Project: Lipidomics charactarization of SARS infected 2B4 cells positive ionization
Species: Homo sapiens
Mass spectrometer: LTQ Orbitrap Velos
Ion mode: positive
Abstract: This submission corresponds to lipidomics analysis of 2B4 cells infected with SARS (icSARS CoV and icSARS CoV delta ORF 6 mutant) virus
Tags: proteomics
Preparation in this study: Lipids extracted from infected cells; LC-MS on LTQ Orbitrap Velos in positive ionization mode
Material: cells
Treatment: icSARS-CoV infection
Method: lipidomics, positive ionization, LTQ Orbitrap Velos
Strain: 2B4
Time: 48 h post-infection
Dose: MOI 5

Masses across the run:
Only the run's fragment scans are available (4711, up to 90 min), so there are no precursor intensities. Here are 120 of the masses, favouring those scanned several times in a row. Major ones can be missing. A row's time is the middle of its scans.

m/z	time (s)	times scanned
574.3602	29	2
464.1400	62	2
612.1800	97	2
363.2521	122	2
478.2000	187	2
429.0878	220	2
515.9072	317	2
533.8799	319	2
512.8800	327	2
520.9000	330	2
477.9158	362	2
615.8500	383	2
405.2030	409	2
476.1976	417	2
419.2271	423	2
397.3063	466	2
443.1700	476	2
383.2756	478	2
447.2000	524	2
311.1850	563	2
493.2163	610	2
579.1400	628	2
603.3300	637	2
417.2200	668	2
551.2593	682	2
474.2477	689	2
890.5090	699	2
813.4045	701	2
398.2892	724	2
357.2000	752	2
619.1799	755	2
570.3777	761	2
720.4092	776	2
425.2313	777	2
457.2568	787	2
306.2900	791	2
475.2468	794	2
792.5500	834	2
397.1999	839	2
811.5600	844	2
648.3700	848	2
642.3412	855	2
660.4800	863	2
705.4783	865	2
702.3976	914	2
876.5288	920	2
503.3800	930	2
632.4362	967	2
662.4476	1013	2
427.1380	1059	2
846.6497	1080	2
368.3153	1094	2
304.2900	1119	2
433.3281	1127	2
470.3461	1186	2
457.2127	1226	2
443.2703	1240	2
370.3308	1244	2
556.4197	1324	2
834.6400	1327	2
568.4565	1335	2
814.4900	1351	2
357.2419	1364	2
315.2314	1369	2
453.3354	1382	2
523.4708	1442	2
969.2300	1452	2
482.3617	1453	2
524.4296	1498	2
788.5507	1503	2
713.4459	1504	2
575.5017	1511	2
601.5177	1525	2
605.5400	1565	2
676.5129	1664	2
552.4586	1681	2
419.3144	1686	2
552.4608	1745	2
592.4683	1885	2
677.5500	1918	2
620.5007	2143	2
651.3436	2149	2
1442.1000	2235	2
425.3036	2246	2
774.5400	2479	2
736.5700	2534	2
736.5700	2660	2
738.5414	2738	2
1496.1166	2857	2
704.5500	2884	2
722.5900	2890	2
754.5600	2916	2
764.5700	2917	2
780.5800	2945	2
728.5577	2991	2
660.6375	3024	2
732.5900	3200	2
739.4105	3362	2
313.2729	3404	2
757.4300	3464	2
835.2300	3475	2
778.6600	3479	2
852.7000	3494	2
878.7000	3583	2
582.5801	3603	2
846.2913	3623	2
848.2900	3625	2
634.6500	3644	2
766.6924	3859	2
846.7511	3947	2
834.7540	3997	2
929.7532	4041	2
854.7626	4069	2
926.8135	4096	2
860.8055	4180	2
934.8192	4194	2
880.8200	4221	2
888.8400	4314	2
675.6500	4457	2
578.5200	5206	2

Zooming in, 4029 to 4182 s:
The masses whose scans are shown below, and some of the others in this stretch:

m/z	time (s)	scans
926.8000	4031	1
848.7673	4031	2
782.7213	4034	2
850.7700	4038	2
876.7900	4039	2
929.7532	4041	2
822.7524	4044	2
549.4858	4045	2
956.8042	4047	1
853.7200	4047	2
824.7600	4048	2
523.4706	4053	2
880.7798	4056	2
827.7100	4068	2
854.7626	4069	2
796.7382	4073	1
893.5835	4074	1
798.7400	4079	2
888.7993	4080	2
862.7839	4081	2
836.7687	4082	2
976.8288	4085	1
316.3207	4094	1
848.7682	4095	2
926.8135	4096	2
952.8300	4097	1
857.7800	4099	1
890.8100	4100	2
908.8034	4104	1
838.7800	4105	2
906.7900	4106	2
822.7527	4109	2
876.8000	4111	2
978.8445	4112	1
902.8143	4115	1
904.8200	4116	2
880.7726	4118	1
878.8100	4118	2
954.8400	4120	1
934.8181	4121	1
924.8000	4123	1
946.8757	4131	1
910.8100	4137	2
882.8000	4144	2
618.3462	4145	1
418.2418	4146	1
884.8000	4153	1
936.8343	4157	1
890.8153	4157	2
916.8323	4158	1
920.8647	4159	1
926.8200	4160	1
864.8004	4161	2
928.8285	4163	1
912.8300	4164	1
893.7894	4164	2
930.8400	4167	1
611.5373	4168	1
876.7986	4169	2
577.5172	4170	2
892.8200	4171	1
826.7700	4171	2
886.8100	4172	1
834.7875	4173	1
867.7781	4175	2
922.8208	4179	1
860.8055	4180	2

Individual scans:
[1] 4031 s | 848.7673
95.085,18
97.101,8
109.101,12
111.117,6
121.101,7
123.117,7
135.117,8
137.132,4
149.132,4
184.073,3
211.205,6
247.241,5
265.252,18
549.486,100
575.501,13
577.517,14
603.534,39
triacylglycerol; TG 50:2; C53H98O6; [M+NH4]+. Only the total of carbons and double bonds is known.
Annotated peaks:
95.085 C7H11+
97.101 C7H13+
109.101 C8H13+
111.117 C8H15+
121.101 C9H13+
123.117 C9H15+
135.117 C10H15+
149.132 C11H17+
211.205 C14H27O+
247.241 C18H31+
265.252 C18H33O+
549.486 C35H65O4+
575.501 C37H67O4+
577.517 C37H69O4+
603.534 C39H71O4+

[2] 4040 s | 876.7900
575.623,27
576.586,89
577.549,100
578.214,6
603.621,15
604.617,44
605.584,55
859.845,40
Ion formula probably C55H104NO6+. What was isolated is the M+2 isotope of that ion.

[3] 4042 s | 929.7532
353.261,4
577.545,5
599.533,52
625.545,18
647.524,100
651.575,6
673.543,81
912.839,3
Composition C59H102NaO6+; not identified further. This scan alone may not settle the call.

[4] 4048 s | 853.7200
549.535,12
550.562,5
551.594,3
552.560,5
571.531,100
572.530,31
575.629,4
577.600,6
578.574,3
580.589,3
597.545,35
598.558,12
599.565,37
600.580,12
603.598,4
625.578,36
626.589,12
C53H98NaO6+; most likely C53H98O6 as [M+Na]+. No structure assigned. (p = 0.90). Likely class: Glycerolipids. This scan alone may not settle the call.
Annotated peaks:
571.531 C35H71O5+
597.545 C37H73O5+
625.578 C39H77O5+

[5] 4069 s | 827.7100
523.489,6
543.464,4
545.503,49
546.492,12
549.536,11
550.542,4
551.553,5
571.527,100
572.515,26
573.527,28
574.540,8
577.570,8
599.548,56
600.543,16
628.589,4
C51H96NaO6+; most likely C51H96O6 as [M+Na]+. No structure assigned. (p = 0.92). Likely class: Glycerolipids. This scan alone may not settle the call.
Annotated peaks:
571.527 C35H71O5+

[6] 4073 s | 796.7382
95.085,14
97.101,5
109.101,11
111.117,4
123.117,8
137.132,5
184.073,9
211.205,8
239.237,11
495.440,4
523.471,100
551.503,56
Lipid: TG 46:0 (C49H94O6, [M+NH4]+).
Annotated peaks:
95.085 C7H11+
97.101 C7H13+
109.101 C8H13+
123.117 C9H15+
137.132 C10H17+
211.205 C14H27O+
239.237 C16H31O+
523.471 C33H63O4+
551.503 C35H67O4+

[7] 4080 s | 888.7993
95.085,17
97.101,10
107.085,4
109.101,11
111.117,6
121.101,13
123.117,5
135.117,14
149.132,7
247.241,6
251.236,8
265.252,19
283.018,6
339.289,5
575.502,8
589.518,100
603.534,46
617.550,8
Lipid: TG 53:3 (C56H102O6, [M+NH4]+).
Annotated peaks:
95.085 C7H11+
97.101 C7H13+
109.101 C8H13+
111.117 C8H15+
121.101 C9H13+
123.117 C9H15+
135.117 C10H15+
149.132 C11H17+
247.241 C18H31+
251.236 C17H31O+
265.252 C18H33O+
339.289 C21H39O3+
575.502 C37H67O4+
589.518 C38H69O4+
603.534 C39H71O4+
617.550 C40H73O4+

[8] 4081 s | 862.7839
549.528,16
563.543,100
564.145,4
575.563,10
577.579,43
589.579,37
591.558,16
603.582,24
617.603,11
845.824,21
Composition C54H104NO6+; not identified further. This scan alone may not settle the call.

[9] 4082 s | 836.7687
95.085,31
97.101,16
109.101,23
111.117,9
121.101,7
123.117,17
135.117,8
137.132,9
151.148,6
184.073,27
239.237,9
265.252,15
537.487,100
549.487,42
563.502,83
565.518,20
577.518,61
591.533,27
Level 3: TG 49:1 | C52H98O6 | [M+NH4]+.
Annotated peaks:
95.085 C7H11+
97.101 C7H13+
109.101 C8H13+
111.117 C8H15+
121.101 C9H13+
123.117 C9H15+
135.117 C10H15+
137.132 C10H17+
151.148 C11H19+
239.237 C16H31O+
265.252 C18H33O+
537.487 C34H65O4+
549.487 C35H65O4+
563.502 C36H67O4+
565.518 C36H69O4+
577.518 C37H69O4+
591.533 C38H71O4+

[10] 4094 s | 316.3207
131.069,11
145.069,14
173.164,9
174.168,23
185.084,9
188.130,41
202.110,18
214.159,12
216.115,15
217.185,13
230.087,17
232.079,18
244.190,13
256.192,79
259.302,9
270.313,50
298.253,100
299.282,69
Ion formula probably C19H42NO2+.

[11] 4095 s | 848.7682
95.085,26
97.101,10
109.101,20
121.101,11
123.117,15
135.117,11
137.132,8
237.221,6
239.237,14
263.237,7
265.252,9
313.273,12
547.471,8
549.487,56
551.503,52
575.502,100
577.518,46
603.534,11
triacylglycerol; TG 50:2; C53H98O6; [M+NH4]+.
Annotated peaks:
95.085 C7H11+
97.101 C7H13+
109.101 C8H13+
121.101 C9H13+
123.117 C9H15+
135.117 C10H15+
137.132 C10H17+
237.221 C16H29O+
239.237 C16H31O+
263.237 C18H31O+
265.252 C18H33O+
313.273 C19H37O3+
547.471 C35H63O4+
549.487 C35H65O4+
551.503 C35H67O4+
575.502 C37H67O4+
577.518 C37H69O4+
603.534 C39H71O4+

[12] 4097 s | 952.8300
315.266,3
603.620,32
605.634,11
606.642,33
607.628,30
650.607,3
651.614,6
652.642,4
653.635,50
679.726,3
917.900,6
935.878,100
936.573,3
Composition C61H110NO6+; not identified further. This scan alone may not settle the call.

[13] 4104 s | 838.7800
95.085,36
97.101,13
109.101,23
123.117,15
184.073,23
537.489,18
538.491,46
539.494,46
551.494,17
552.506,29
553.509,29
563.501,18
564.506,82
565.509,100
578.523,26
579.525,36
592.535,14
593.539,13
Low-mass fragments fit 123.117 C9H15+, 109.101 C8H13+, 97.101 C7H13+, 95.085 C7H11+.

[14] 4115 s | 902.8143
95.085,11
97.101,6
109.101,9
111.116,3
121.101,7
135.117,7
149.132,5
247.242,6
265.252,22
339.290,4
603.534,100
triacylglycerol; TG 54:3; C57H104O6; [M+NH4]+.
Annotated peaks:
95.085 C7H11+
97.101 C7H13+
109.101 C8H13+
121.101 C9H13+
135.117 C10H15+
149.132 C11H17+
247.242 C18H31+
265.252 C18H33O+
339.290 C21H39O3+
603.534 C39H71O4+

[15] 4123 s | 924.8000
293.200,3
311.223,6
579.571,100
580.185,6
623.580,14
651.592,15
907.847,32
Ion formula probably C59H106NO6+.
Annotated peaks:
311.223 C18H31O4+
579.571 C38H75O3+
651.592 C41H79O5+

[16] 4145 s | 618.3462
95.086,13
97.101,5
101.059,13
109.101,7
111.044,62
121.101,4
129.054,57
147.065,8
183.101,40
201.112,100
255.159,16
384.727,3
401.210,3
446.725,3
Likely (AA-BD)3 cyclic, O=C1CCCCC(=O)OCCCCOC(=O)CCCCC(=O)OCCCCOC(=O)CCCCC(=O)OCCCCO1 or a close isomer (C30H48O12, [M+NH4]+). (p = 0.89).
Possible structures for C30H48O12 [M+NH4]+ (probability):
(AA-BD)3 cyclic, O=C1CCCCC(=O)OCCCCOC(=O)CCCCC(=O)OCCCCOC(=O)CCCCC(=O)OCCCCO1, p=39%
not listed, p=61%
Annotated peaks:
95.086 C7H11+
97.101 C7H13+
101.059 C5H9O2+
109.101 C8H13+
111.044 C6H7O2+
129.054 C6H9O3+
147.065 C6H11O4+
183.101 C10H15O3+
201.112 C10H17O4+
255.159 C14H23O4+

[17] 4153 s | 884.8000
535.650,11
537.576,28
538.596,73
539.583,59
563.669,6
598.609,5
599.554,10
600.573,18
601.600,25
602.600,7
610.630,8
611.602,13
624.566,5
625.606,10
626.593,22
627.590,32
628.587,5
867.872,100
Ion formula probably C57H106NO5+. This ion alone may not settle the call.

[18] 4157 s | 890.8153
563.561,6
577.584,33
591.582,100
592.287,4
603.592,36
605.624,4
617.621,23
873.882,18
Ion formula probably C56H108NO6+. This scan alone may not settle the call.

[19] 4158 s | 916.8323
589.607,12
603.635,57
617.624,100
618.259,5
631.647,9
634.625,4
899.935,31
Composition C58H110NO6+; not identified further. This scan alone may not settle the call.

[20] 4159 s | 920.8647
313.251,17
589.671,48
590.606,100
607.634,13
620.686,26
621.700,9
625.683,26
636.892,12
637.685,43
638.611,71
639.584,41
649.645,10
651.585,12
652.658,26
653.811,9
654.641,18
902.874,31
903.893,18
Ion formula probably C58H114NO6+. This scan alone may not settle the call.

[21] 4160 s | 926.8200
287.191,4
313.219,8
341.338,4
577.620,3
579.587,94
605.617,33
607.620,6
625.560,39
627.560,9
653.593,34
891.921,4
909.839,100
Ion formula probably C59H108NO6+. This scan alone may not settle the call.

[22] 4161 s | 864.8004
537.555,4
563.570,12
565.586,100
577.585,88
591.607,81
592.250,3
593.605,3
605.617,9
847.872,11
Composition C54H106NO6+; not identified further. This scan alone may not settle the call.

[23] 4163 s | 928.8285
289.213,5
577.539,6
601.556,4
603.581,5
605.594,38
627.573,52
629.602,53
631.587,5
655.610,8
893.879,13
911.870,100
Composition C59H110NO6+; not identified further. This scan alone may not settle the call.

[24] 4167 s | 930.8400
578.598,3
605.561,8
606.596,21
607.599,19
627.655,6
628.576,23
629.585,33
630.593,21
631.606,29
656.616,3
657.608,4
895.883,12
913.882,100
Ion formula probably C59H110NO6+. What was isolated is the M+2 isotope of that ion.

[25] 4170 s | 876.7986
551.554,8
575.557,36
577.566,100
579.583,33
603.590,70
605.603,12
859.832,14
Composition C55H106NO6+; not identified further. This scan alone may not settle the call.

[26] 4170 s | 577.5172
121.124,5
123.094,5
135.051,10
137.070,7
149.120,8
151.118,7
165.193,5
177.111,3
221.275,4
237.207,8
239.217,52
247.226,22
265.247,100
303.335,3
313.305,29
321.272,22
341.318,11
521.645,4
Ion formula probably C37H69O4+. Much of the strong signal is not assigned to this ion.

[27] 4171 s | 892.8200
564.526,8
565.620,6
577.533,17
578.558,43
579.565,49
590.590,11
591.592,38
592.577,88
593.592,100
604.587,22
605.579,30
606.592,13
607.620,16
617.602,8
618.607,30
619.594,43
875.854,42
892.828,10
Ion formula probably C56H108NO6+. What was isolated is the M+2 isotope of that ion.

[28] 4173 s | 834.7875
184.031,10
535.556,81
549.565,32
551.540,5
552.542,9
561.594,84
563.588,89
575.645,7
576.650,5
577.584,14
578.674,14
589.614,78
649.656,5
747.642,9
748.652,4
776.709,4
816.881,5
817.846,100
Ion formula probably C53H104NO5+.

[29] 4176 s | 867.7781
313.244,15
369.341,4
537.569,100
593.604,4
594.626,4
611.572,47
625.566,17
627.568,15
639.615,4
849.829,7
Ion formula probably C57H103O5+. This scan alone may not settle the call. Much of the strong signal is not assigned to this ion.

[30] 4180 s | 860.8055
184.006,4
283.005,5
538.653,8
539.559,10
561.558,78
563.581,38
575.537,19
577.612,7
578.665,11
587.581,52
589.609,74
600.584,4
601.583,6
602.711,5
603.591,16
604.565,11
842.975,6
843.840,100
Ion formula probably C55H106NO5+. This scan alone may not settle the call.

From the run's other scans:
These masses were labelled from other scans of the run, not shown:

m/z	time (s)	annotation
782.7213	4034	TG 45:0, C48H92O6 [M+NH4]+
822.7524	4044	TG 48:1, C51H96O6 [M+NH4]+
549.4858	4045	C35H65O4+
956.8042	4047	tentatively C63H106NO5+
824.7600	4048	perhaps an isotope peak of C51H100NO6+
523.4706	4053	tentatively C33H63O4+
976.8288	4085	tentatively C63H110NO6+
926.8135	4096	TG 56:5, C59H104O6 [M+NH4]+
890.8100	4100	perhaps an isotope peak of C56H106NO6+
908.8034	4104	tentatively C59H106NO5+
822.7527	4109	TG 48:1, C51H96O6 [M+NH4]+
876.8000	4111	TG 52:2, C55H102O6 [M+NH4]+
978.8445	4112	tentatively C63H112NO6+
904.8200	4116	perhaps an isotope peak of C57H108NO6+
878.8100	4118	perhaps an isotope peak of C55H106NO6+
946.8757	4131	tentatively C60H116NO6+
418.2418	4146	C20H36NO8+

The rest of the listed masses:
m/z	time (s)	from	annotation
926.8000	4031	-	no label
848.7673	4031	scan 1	TG 50:2, C53H98O6 [M+NH4]+
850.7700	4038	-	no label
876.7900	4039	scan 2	perhaps an isotope peak of C55H104NO6+
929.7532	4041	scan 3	probably C59H102NaO6+
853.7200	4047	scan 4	probably C53H98O6 [M+Na]+
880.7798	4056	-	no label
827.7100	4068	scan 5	probably C51H96O6 [M+Na]+
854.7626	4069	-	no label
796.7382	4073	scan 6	TG 46:0, C49H94O6 [M+NH4]+
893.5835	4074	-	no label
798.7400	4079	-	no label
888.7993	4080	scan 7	TG 53:3, C56H102O6 [M+NH4]+
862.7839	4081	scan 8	probably C54H104NO6+
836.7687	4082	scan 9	TG 49:1, C52H98O6 [M+NH4]+
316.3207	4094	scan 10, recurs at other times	tentatively C19H42NO2+ (perhaps background, or a peak's tail)
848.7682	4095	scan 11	TG 50:2, C53H98O6 [M+NH4]+
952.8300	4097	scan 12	probably C61H110NO6+
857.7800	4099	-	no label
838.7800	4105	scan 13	no label
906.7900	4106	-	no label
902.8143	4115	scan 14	TG 54:3, C57H104O6 [M+NH4]+
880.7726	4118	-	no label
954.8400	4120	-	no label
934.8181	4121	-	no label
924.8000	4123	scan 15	tentatively C59H106NO6+
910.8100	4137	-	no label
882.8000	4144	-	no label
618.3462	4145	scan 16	likely (AA-BD)3 cyclic or an isomer, C30H48O12 [M+NH4]+, usually a lab contaminant
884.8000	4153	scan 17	tentatively C57H106NO5+
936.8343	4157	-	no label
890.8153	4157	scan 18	tentatively C56H108NO6+
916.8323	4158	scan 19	probably C58H110NO6+
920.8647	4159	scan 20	tentatively C58H114NO6+
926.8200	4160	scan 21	tentatively C59H108NO6+
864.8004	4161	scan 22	probably C54H106NO6+
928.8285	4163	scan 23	probably C59H110NO6+
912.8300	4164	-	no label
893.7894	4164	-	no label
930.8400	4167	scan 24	perhaps an isotope peak of C59H110NO6+
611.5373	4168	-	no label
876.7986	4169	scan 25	probably C55H106NO6+
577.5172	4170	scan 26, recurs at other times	tentatively C37H69O4+ (the spectrum may be mixed) (perhaps background, or a peak's tail)
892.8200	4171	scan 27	perhaps an isotope peak of C56H108NO6+
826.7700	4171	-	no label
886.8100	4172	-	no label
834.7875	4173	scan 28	tentatively C53H104NO5+
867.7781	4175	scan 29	tentatively C57H103O5+ (the spectrum may be mixed)
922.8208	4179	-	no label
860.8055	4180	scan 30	tentatively C55H106NO5+